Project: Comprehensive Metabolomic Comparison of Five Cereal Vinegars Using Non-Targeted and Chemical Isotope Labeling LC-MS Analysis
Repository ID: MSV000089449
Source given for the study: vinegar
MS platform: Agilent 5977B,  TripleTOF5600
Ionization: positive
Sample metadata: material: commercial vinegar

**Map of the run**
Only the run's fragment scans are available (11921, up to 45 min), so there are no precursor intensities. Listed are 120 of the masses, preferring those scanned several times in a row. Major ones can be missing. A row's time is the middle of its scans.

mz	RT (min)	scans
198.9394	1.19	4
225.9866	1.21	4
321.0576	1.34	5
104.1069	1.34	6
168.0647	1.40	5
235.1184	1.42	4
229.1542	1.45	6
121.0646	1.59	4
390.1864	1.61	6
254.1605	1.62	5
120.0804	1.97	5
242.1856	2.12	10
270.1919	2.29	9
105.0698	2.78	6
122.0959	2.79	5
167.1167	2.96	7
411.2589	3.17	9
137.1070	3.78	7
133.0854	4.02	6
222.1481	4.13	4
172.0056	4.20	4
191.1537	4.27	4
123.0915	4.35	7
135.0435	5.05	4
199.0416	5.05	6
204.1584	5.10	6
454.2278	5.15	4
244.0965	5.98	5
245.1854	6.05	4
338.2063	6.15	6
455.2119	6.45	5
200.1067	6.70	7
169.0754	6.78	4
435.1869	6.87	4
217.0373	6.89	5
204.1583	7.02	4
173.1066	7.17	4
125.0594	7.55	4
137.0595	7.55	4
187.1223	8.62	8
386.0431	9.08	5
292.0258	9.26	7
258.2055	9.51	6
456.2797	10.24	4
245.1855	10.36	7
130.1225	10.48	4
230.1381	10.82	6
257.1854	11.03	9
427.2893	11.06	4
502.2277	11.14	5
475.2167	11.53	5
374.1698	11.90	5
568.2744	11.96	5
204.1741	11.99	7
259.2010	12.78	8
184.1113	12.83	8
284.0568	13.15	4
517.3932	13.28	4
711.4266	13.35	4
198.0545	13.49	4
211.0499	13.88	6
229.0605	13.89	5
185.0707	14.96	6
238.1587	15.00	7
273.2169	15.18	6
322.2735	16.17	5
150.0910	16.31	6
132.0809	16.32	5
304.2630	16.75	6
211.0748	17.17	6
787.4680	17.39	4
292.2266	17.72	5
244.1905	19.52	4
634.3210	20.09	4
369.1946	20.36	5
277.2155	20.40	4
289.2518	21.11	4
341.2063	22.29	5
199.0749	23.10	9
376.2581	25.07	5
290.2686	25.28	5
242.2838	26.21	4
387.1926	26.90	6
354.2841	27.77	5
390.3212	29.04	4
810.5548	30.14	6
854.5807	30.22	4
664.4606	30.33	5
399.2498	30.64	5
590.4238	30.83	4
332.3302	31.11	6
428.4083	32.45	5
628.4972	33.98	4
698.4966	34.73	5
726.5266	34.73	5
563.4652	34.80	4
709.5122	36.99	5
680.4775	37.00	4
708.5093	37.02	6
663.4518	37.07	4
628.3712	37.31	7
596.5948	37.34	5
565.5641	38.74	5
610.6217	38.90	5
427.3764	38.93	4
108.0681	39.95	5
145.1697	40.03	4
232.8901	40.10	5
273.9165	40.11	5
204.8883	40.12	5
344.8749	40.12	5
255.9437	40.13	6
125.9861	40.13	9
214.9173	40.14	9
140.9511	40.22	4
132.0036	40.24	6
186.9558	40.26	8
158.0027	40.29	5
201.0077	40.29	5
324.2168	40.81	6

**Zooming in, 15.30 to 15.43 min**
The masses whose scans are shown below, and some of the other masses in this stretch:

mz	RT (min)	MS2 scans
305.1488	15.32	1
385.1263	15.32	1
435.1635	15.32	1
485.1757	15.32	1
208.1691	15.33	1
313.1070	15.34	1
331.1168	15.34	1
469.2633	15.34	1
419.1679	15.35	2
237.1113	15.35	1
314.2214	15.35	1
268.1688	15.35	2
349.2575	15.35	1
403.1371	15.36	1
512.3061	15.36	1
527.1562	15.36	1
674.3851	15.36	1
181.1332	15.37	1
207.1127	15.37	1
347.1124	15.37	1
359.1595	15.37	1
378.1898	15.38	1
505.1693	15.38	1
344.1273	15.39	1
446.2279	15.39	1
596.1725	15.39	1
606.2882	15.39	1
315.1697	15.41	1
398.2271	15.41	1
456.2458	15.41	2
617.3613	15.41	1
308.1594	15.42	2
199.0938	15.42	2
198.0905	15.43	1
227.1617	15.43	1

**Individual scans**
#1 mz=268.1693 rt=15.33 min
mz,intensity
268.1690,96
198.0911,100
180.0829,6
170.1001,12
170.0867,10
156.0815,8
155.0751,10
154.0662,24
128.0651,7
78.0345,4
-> The ion is C18H22NO+. Estimated probability 0.94.
Fragment ions:
  268.1690 = C18H22NO+ (precursor)
  198.0911 = C13H12NO+ (loss of C5H10)
  156.0815 = C11H10N+ (loss of C7H12O)
  154.0662 = C11H8N+ (loss of C7H14O)

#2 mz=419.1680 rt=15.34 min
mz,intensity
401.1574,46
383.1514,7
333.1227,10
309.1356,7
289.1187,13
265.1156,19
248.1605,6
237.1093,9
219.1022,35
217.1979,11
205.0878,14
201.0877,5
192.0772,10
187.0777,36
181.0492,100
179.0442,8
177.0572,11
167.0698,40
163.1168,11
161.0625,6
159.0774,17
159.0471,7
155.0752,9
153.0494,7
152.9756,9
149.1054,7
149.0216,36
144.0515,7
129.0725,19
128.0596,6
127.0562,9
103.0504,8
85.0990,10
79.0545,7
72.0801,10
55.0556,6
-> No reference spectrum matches. No formula scored well. Losses from the precursor: H2O to 401.1574. Small ions: 79.0545 C6H7+, 72.0801 C4H10N+.

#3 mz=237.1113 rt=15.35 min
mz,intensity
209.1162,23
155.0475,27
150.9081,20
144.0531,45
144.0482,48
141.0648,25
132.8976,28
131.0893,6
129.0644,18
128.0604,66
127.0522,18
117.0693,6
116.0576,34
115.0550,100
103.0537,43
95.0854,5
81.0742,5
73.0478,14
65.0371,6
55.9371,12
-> The ion is C13H17O4+. Some main peaks are unassigned, so the spectrum may be mixed.

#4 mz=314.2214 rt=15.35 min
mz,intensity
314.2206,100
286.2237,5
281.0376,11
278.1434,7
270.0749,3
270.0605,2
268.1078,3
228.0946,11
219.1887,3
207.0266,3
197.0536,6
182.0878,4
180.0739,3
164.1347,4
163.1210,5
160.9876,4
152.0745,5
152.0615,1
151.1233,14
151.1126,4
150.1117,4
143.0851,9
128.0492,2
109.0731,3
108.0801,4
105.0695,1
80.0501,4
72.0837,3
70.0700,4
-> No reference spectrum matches. No formula scored well. Small ions: 151.1233 C9H15N2+, 151.1126 C10H15O+, 150.1117 C6H16NO3+, 143.0851 C11H11+, 128.0492 C9H6N+, 105.0695 C8H9+, 80.0501 C5H6N+.

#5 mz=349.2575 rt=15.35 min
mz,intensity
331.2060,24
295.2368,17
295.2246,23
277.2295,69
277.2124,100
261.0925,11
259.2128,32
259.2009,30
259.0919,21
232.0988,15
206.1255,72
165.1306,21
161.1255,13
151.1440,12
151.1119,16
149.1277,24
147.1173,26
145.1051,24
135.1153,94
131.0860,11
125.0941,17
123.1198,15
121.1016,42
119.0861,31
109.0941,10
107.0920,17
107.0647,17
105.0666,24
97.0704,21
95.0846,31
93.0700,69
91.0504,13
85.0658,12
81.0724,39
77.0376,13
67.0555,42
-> Tentative composition C18H37O6+. Some main peaks are unassigned, so the spectrum may be mixed.

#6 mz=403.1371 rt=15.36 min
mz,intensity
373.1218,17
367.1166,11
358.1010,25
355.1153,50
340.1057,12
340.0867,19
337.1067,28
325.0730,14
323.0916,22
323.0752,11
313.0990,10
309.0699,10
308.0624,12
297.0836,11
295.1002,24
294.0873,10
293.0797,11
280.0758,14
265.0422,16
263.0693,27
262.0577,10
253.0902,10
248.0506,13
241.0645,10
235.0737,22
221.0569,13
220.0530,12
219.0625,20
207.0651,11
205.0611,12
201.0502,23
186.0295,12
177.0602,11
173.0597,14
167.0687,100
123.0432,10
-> Tentative composition C21H23O8+. Another ion of the same compound would help confirm this.

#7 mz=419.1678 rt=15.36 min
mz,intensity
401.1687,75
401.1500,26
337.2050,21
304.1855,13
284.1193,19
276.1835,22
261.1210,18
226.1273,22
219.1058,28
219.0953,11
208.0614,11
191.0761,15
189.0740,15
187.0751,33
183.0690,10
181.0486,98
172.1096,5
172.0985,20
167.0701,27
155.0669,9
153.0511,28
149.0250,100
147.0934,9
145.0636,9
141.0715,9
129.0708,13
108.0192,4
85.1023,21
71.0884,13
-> Tentative composition C22H27O8+. A better scan would help confirm this.

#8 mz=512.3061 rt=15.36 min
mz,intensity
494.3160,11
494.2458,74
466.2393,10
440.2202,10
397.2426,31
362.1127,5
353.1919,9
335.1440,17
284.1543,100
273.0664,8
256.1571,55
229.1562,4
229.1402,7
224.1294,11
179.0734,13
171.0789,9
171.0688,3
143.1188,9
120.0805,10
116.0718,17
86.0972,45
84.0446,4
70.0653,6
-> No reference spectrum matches. No formula scored well. Small ions: 143.1188 C7H15N2O+, 120.0805 C8H10N+, 116.0718 C5H10NO2+, 86.0972 C5H12N+, 70.0653 C4H8N+. Often a marker: 86.0972 (leucine or isoleucine immonium); isomers are possible.

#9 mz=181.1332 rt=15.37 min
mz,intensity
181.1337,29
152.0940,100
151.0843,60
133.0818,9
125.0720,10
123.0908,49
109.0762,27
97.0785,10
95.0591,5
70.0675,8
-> C10H17N2O+; most likely C10H16N2O as [M+H]+. No structure assigned. Estimated probability 0.97.
Fragment ions:
  181.1337 = C10H17N2O+ (precursor)
  152.0940 = C8H12N2O+•
  125.0720 = C6H9N2O+ (loss of C4H8)
  123.0908 = C7H11N2+ (loss of C3H6O)
  109.0762 = C6H9N2+ (loss of C4H8O)
Structure candidates for C10H16N2O [M+H]+, most likely first:
  10% 5-sec-Butyl-3-methoxy-2-methylpyrazine, CCC(C)c1cnc(C)c(OC)n1
  3% CCc1ncc(C(C)CC)[nH]c1=O (in silico)
  87% other

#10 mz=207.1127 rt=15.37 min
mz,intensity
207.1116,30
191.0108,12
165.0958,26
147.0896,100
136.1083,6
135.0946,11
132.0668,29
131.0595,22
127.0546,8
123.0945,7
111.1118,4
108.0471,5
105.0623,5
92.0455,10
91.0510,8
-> C11H15N2O2+; most likely C11H14N2O2 as [M+H]+. No structure assigned. Some main peaks are unassigned, so the spectrum may be mixed.

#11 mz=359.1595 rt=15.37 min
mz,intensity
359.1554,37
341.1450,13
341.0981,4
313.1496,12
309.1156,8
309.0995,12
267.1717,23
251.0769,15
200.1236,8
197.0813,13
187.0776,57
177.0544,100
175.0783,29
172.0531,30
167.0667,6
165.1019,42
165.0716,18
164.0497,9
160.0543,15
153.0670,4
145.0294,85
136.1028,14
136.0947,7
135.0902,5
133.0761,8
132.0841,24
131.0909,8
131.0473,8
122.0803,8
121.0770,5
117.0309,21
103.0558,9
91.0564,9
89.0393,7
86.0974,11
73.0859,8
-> C19H23N2O5+; most likely C19H22N2O5 as [M+H]+. No structure assigned. Estimated probability 0.79.
Fragment ions:
  309.0995 = C18H15NO4+•
  197.0813 = C10H13O4+ (loss of C9H10N2O)
  177.0544 = C10H9O3+ (loss of C9H14N2O2)
  172.0531 = C11H8O2+•
  167.0667 = C4H11N2O5+ (loss of C15H12)
  165.1019 = C9H13N2O+ (loss of C10H10O4)
  153.0670 = C7H9N2O2+
  145.0294 = C9H5O2+
  133.0761 = C8H9N2+
  122.0803 = C4H12NO3+
  121.0770 = C7H9N2+
  89.0393 = C7H5+
  86.0974 = C5H12N+

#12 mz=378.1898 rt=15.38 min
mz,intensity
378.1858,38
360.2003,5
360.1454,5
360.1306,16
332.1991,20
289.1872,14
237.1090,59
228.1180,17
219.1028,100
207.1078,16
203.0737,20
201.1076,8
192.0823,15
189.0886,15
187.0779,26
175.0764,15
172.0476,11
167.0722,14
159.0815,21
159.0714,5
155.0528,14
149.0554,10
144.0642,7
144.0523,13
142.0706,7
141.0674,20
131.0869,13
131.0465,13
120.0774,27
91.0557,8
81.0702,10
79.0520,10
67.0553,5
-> The ion is C20H28NO6+.

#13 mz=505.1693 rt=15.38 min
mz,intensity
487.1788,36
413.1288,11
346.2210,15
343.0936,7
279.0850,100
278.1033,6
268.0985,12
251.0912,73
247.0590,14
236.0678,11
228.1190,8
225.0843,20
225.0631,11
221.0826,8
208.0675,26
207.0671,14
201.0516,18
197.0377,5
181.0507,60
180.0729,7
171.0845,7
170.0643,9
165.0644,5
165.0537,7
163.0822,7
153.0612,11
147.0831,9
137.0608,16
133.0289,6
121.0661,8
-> Tentative composition C25H29O11+. A better scan would help confirm this. Estimated probability 0.81.
Fragment ions:
  279.0850 = C14H15O6+
  251.0912 = C13H15O5+
  247.0590 = C13H11O5+
  236.0678 = C12H12O5+•
  221.0826 = C12H13O4+
  181.0507 = C9H9O4+
  165.0537 = C9H9O3+
  137.0608 = C8H9O2+
  133.0289 = C8H5O2+

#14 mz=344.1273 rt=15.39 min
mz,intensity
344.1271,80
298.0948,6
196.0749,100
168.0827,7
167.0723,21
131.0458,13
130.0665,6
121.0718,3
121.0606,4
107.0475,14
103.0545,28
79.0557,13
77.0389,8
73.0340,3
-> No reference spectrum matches. No formula scored well. Small ions: 103.0545 C8H7+, 77.0389 C6H5+.

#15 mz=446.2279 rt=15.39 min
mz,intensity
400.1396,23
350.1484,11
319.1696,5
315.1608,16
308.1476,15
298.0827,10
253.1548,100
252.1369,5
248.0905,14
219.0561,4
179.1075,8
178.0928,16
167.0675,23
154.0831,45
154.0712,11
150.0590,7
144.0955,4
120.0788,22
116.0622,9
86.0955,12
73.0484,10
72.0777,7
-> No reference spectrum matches. Candidate ion formulas, none certain: C23H32N3O6+ 0.16. Small ions: 86.0955 C5H12N+.

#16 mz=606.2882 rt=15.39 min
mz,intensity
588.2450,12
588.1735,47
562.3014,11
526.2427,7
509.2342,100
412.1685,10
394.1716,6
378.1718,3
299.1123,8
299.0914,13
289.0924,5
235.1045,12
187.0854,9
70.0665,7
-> Tentative composition C30H41N5NaO7+. Estimated probability 0.55.
Fragment ions:
  562.3014 = C29H41N5NaO5+ (loss of CO2)
  509.2342 = C25H34N4NaO6+ (loss of C5H7NO)

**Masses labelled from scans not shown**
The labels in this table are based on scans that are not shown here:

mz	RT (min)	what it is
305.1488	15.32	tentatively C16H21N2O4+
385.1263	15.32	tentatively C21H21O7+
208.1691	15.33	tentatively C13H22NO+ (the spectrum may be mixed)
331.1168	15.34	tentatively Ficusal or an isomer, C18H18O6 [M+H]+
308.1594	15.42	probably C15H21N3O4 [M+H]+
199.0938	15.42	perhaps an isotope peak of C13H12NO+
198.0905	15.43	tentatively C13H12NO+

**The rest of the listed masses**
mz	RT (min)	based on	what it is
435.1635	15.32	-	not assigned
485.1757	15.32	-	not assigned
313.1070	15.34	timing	probably [M+H-H2O]+ of the molecule that gives 331.1168 (tentatively Ficusal or an isomer)
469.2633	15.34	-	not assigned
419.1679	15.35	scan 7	tentatively C22H27O8+
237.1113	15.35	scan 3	probably C13H17O4+ (the spectrum may be mixed)
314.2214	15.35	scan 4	not assigned
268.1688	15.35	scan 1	C18H22NO+
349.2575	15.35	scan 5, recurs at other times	tentatively C18H37O6+ (the spectrum may be mixed) (perhaps background, or a peak's tail)
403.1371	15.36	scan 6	tentatively C21H23O8+
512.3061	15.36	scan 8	not assigned
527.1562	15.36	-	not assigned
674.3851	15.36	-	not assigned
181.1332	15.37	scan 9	probably C10H16N2O [M+H]+
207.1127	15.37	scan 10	probably C11H14N2O2 [M+H]+ (the spectrum may be mixed)
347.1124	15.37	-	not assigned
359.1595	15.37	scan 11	probably C19H22N2O5 [M+H]+
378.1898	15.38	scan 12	probably C20H28NO6+
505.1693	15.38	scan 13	tentatively C25H29O11+
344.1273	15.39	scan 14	not assigned
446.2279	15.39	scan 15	not assigned
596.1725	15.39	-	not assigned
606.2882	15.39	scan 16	tentatively C30H41N5NaO7+
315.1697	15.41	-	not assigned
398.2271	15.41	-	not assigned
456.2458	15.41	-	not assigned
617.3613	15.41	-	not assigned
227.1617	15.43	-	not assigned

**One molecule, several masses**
- At 15.34 min, 2 masses probably come from one molecule, tentatively Ficusal or an isomer (C18H18O6): 331.1168 [M+H]+ and 313.1070 [M+H-H2O]+.